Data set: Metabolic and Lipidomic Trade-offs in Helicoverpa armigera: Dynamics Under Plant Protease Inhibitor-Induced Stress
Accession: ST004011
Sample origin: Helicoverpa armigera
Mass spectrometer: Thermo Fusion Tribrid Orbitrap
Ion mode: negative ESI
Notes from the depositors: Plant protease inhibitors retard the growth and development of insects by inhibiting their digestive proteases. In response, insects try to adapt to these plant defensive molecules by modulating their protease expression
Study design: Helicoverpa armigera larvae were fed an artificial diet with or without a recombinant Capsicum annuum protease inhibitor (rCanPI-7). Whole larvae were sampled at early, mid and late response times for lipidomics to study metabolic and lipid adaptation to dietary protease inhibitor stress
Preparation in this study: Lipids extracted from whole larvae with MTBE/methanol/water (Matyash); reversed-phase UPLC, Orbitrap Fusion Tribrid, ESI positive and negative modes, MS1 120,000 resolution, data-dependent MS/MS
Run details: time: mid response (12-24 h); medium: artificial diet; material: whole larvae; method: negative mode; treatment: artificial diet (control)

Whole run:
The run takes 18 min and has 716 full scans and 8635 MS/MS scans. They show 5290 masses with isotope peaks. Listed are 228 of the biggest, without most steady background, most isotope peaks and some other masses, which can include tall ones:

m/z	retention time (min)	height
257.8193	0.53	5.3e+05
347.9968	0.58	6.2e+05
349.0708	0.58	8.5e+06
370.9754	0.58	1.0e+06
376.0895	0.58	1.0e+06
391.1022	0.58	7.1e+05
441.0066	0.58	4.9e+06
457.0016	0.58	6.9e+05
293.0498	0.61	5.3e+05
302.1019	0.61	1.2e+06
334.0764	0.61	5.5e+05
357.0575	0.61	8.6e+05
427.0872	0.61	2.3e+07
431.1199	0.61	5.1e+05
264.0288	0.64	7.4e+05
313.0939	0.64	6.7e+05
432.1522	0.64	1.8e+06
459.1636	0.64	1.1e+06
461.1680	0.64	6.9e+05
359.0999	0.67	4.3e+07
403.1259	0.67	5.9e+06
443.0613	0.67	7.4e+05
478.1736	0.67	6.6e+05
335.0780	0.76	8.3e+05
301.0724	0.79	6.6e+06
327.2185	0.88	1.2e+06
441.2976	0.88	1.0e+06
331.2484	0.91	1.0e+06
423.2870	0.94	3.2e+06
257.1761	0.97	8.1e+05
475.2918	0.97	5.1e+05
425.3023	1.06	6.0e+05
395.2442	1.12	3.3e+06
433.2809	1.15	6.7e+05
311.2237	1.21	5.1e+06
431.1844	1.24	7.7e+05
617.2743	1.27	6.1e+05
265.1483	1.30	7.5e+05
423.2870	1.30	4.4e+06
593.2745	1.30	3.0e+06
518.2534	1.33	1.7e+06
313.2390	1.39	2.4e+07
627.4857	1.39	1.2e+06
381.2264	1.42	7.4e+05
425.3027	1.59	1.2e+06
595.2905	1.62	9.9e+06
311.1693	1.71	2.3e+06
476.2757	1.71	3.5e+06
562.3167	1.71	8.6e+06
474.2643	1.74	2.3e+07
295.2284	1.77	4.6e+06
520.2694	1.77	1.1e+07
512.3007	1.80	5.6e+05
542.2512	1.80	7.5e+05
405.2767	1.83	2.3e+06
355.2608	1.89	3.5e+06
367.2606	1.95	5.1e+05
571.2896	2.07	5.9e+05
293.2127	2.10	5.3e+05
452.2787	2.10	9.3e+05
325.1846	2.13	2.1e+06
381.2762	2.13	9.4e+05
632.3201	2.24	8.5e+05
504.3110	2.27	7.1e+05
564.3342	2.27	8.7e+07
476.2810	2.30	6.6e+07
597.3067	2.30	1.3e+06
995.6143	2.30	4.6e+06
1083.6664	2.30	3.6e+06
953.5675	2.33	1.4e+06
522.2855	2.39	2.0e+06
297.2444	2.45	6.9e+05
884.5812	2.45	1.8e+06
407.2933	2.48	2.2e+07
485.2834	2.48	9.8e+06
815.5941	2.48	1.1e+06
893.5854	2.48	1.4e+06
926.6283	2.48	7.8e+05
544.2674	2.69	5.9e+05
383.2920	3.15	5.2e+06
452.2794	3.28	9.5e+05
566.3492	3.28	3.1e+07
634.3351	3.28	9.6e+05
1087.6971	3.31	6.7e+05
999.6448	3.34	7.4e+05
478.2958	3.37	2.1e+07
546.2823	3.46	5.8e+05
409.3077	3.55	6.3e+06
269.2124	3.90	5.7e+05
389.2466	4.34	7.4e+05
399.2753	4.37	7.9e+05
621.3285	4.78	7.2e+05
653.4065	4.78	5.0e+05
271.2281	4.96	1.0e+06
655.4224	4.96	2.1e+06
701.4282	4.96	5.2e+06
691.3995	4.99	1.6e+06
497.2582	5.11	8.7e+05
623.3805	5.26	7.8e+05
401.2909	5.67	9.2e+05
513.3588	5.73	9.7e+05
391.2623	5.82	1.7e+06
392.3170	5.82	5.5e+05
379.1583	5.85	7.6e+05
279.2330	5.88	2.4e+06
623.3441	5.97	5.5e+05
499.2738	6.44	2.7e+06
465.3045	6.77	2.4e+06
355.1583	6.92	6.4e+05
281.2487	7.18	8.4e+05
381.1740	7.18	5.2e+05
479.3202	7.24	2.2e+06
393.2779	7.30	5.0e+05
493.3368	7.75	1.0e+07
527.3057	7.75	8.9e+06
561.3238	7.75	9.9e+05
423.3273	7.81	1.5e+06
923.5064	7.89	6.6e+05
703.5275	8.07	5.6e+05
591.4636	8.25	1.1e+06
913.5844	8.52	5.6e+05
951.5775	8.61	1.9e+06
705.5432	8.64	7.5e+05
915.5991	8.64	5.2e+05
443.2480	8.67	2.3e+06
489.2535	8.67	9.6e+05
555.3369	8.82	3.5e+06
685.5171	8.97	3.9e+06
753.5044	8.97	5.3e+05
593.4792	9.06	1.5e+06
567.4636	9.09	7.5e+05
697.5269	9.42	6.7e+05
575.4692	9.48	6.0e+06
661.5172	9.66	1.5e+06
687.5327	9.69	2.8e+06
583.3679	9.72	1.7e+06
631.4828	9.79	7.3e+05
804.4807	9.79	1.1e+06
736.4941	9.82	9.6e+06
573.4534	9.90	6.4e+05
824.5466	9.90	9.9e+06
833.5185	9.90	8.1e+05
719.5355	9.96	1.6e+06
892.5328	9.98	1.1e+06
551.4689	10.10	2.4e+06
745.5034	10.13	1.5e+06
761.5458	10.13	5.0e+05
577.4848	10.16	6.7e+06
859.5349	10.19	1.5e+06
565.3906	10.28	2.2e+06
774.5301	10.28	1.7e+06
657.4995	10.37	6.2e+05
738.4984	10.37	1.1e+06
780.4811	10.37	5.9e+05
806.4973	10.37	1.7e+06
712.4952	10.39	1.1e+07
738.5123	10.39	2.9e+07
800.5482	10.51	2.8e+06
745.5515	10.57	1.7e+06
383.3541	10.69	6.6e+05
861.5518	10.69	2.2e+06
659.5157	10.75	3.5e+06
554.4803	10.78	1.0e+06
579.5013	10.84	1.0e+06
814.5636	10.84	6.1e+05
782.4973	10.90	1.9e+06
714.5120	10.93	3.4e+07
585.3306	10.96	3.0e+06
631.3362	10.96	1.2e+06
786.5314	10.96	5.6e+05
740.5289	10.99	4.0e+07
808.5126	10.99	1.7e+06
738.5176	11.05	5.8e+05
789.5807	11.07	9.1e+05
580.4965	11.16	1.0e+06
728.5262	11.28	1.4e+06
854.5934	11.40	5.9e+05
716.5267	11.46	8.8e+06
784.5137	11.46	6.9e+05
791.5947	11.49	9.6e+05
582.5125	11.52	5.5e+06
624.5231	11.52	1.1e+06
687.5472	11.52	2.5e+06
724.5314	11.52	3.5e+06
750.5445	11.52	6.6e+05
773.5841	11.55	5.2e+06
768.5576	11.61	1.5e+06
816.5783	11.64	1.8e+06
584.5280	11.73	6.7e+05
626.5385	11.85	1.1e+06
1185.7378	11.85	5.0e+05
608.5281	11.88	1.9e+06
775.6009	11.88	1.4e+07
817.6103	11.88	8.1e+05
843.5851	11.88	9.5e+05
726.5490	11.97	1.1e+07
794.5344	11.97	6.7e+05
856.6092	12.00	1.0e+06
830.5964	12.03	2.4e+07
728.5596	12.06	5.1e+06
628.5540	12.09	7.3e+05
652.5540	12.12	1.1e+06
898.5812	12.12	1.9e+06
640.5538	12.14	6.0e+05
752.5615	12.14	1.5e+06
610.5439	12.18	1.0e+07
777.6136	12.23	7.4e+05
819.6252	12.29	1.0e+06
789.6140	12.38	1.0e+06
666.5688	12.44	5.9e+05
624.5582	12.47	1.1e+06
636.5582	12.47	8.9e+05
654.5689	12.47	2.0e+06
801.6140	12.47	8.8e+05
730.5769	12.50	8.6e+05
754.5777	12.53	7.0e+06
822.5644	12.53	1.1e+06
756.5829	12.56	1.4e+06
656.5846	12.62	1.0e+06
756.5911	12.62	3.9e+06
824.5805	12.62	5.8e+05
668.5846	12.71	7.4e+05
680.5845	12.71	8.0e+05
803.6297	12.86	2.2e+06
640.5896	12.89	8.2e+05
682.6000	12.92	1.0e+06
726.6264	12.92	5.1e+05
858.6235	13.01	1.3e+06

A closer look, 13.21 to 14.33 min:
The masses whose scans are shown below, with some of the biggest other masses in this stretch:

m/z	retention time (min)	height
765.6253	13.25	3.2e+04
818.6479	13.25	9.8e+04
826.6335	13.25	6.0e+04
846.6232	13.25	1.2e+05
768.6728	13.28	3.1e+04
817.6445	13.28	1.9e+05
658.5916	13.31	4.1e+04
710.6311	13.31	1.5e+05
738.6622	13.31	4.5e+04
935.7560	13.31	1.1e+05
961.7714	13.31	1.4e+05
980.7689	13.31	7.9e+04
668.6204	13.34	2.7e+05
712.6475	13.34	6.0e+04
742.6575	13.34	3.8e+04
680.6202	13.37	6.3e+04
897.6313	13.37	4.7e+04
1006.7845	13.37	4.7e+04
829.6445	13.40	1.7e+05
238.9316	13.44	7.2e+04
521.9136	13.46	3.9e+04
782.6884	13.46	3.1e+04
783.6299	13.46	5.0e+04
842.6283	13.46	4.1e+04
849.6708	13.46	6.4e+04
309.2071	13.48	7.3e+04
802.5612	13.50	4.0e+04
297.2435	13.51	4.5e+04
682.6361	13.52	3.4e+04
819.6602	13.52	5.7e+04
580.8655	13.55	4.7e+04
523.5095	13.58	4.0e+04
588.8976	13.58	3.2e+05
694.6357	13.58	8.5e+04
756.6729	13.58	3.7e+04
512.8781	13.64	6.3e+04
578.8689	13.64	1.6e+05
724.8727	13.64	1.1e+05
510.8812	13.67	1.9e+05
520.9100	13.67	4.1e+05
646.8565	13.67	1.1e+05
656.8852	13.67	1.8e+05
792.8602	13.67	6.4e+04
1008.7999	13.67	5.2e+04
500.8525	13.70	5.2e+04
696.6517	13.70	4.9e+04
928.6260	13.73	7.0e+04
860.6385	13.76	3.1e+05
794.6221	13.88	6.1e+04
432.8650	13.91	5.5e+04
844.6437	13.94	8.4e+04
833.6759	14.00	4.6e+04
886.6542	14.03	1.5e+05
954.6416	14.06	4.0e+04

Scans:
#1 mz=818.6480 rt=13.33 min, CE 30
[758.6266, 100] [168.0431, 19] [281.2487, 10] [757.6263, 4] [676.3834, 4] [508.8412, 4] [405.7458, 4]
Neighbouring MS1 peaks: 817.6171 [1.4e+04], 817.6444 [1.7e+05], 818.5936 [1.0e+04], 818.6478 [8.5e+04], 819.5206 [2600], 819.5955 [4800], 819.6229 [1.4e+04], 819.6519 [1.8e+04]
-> Ion formula C45H90N2O8P-; adduct and structure open. The selected precursor is its M+1 isotope peak.

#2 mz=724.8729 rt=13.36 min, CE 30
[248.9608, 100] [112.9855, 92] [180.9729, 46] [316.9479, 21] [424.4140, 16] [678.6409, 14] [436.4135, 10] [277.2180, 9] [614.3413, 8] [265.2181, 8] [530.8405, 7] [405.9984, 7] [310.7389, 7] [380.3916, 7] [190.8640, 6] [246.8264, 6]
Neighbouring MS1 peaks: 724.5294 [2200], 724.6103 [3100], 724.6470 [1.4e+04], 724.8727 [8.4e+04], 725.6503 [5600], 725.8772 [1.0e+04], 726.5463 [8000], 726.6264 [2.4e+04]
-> Reads as salt cluster ion (C11H7O18F6Na8-). Confidence 0.87.

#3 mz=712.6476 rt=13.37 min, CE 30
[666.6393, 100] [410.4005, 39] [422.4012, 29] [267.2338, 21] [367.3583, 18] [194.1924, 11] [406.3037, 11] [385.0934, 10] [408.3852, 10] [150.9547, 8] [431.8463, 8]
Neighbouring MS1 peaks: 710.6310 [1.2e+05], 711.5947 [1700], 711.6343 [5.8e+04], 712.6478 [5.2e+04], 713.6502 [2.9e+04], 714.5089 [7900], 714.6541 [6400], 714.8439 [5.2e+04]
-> Ion formula C43H86NO6-; adduct and structure open. A better scan would help confirm this. Confidence 0.98.
Fragment ions: 666.6393: C42H84NO4- (loss of CH2O2); 422.4012: C27H52NO2-; 410.4005: C26H52NO2-; 408.3852: C26H50NO2-; 367.3583: C24H47O2-; 267.2338: C17H31O2-; 194.1924: C13H24N-

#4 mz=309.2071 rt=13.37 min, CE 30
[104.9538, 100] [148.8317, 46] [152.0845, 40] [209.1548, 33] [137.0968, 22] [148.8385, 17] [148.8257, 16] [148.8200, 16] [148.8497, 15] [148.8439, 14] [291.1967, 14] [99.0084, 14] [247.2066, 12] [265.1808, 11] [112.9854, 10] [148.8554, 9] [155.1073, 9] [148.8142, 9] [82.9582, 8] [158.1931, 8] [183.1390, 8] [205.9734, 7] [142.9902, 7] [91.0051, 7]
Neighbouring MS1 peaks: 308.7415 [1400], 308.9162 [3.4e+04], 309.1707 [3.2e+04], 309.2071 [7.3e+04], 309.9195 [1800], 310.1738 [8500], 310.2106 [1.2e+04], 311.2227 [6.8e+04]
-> Ion formula C18H29O4-; adduct and structure open. Some main peaks are unassigned, so the spectrum may be mixed.

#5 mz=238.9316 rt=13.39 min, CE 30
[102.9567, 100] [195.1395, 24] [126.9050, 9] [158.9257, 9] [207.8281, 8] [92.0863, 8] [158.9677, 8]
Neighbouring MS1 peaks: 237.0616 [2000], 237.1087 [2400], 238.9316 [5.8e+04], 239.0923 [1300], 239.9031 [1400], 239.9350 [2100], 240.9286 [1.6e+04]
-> Likely inorganic or metal-containing ion. Confidence 0.80.

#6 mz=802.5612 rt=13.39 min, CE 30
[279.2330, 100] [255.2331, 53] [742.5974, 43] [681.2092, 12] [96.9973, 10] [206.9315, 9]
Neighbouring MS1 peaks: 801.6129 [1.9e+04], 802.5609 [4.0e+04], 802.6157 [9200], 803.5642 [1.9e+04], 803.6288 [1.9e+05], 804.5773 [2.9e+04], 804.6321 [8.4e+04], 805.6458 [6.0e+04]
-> Likely formula C42H80NO8P ([M+HCOO]-, ion C43H81NO10P-). Confidence 0.83. Class: Glycerophospholipids.
Fragment ions: 279.2330: C18H31O2-; 255.2331: C16H31O2-

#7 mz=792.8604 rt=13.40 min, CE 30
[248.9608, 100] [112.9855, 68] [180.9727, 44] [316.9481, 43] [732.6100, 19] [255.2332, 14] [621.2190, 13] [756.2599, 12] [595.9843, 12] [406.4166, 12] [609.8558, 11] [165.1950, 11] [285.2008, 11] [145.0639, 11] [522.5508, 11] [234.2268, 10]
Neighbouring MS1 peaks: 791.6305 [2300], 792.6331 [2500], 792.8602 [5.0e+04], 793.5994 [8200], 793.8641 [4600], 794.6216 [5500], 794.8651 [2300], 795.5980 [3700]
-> Reads as salt cluster ion (C12H8O20F6Na9-). Confidence 0.64.

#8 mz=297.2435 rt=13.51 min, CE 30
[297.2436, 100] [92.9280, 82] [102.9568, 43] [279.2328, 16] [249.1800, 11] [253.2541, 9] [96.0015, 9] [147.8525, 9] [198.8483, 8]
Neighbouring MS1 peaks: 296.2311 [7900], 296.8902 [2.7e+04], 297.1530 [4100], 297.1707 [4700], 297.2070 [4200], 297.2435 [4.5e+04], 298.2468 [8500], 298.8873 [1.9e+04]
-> Likely inorganic or metal-containing ion. Confidence 0.80.

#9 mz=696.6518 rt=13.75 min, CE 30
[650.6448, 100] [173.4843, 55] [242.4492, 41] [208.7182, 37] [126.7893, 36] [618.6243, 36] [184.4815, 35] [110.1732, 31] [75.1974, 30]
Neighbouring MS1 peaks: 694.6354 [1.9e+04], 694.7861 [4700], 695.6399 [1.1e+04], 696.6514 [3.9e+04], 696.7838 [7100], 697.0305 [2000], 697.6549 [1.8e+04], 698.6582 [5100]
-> Ion formula probably C43H86NO5-. A better scan would help confirm this. Some main peaks are unassigned, so the spectrum may be mixed.

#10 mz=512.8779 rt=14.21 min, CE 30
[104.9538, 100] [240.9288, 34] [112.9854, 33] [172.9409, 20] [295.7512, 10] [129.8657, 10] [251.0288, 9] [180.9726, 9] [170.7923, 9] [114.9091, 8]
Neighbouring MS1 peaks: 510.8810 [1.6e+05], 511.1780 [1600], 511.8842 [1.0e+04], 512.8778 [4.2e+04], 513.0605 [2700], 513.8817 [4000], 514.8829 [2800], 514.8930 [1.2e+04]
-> Likely inorganic or metal-containing ion. Confidence 0.80.

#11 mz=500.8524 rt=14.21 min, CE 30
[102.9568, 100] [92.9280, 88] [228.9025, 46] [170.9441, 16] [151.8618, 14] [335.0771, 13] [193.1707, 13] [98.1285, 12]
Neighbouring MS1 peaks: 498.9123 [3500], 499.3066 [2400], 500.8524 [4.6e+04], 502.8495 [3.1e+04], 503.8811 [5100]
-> Likely inorganic or metal-containing ion. Confidence 0.80.

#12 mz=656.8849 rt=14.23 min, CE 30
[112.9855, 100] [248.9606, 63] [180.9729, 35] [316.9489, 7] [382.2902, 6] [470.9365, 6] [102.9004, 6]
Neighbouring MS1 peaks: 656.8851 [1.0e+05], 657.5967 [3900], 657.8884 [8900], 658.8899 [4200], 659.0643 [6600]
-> Likely inorganic or metal-containing ion. Confidence 0.80.

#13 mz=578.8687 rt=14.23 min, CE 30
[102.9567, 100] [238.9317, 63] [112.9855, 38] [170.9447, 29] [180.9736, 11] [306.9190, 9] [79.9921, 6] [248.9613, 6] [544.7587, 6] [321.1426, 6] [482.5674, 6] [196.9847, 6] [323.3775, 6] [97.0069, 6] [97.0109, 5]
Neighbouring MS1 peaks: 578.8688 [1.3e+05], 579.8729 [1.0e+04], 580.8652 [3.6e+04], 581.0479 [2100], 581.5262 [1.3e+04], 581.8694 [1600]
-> Likely inorganic or metal-containing ion. Confidence 0.80.

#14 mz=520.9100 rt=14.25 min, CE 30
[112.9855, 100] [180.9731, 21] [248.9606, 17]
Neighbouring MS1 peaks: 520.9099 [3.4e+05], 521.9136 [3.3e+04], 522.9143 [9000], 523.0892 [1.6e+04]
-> Likely inorganic or metal-containing ion. Confidence 0.80.

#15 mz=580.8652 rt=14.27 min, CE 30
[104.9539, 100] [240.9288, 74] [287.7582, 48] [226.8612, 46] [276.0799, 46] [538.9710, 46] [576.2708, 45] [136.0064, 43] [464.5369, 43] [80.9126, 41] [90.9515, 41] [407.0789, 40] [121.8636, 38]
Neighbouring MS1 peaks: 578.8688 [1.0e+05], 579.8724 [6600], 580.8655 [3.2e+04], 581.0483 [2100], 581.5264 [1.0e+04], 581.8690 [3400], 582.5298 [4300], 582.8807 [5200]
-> Likely inorganic or metal-containing ion. Confidence 0.65.

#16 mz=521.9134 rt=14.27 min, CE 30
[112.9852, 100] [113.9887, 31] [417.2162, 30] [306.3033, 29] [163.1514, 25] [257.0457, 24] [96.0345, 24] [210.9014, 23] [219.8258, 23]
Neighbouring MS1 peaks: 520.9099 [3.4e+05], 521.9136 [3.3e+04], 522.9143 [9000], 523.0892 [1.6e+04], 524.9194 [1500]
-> Likely inorganic or metal-containing ion. A better scan would help confirm this. Confidence 0.78.

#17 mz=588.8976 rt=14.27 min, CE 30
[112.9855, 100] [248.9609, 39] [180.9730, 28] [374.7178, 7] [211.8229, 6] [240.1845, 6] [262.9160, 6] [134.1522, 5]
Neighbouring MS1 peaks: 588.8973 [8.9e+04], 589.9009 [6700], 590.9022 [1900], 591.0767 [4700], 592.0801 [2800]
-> Likely inorganic or metal-containing ion. Confidence 0.80.

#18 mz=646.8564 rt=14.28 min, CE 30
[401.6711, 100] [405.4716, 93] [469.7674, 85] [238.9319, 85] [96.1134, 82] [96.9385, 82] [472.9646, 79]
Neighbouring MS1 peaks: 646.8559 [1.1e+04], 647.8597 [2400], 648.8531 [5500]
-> Likely inorganic or metal-containing ion. Confidence 0.65.

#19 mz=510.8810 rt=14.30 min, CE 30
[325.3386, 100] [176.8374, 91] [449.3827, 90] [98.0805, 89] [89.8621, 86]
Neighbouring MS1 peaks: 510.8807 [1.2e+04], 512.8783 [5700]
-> Likely inorganic or metal-containing ion. A better scan would help confirm this. Confidence 0.77.

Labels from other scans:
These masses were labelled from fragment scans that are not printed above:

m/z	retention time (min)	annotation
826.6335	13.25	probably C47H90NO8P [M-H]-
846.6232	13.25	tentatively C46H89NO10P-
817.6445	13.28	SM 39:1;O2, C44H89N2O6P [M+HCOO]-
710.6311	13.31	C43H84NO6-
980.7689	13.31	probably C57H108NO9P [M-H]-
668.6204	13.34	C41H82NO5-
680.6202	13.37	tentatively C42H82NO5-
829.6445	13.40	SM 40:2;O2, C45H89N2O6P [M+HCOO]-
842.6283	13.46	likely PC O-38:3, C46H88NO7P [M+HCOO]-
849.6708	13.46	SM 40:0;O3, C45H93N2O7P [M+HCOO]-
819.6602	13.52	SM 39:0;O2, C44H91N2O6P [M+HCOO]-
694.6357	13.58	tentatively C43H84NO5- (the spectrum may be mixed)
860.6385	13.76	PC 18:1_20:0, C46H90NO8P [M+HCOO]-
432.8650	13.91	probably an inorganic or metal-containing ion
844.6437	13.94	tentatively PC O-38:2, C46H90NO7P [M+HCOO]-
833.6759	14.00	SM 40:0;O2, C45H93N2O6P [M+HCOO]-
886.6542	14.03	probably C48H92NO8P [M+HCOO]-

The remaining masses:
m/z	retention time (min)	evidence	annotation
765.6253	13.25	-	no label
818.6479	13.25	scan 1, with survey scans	probably an isotope peak of 817.6445
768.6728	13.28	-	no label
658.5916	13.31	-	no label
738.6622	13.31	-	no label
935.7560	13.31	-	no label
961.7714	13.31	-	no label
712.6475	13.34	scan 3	probably C43H86NO6-
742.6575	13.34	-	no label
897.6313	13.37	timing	probably [M+HCOO+HCOONa]- of the molecule that gives 829.6445 (SM 40:2;O2)
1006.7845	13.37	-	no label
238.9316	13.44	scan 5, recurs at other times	probably an inorganic or metal-containing ion (perhaps background, or a peak's tail)
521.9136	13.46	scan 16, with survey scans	probably an isotope peak of 520.9100
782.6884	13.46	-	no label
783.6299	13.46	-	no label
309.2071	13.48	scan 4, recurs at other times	probably C18H29O4- (the spectrum may be mixed) (perhaps background, or a peak's tail)
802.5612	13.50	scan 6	probably C42H80NO8P [M+HCOO]-
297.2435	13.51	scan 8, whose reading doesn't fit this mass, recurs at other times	no label (perhaps background, or a peak's tail)
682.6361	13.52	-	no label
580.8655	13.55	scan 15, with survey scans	probably an isotope peak of 578.8689
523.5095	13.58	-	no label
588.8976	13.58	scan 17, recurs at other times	probably an inorganic or metal-containing ion (perhaps background, or a peak's tail)
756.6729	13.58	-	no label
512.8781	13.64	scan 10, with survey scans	probably an isotope peak of 510.8812
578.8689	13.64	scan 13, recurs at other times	probably an inorganic or metal-containing ion (perhaps background, or a peak's tail)
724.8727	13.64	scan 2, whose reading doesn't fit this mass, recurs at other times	no label (perhaps background, or a peak's tail)
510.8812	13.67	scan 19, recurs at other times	probably an inorganic or metal-containing ion (perhaps background, or a peak's tail)
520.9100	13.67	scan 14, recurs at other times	probably an inorganic or metal-containing ion (perhaps background, or a peak's tail)
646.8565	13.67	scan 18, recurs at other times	probably an inorganic or metal-containing ion (perhaps background, or a peak's tail)
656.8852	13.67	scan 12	probably an inorganic or metal-containing ion
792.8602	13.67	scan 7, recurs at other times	probably a salt cluster ion (perhaps background, or a peak's tail)
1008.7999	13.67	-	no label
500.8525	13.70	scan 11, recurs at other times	probably an inorganic or metal-containing ion (perhaps background, or a peak's tail)
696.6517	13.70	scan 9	tentatively C43H86NO5- (the spectrum may be mixed)
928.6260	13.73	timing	probably [M+HCOO+HCOONa]- of the molecule that gives 860.6385 (PC 18:1_20:0)
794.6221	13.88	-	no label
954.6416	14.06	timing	probably [M+HCOO+HCOONa]- of the molecule that gives 886.6542 (C48H92NO8P)

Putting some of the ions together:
- At 13.40 min, 2 masses probably come from one molecule, SM 40:2;O2 (C45H89N2O6P): 829.6445 [M+HCOO]- and 897.6313 [M+HCOO+HCOONa]-.
- At 13.76 min, 2 masses probably come from one molecule, PC 18:1_20:0 (C46H90NO8P): 860.6385 [M+HCOO]- and 928.6260 [M+HCOO+HCOONa]-.
- At 14.03 min, 2 masses probably come from one molecule, C48H92NO8P: 886.6542 [M+HCOO]- and 954.6416 [M+HCOO+HCOONa]-.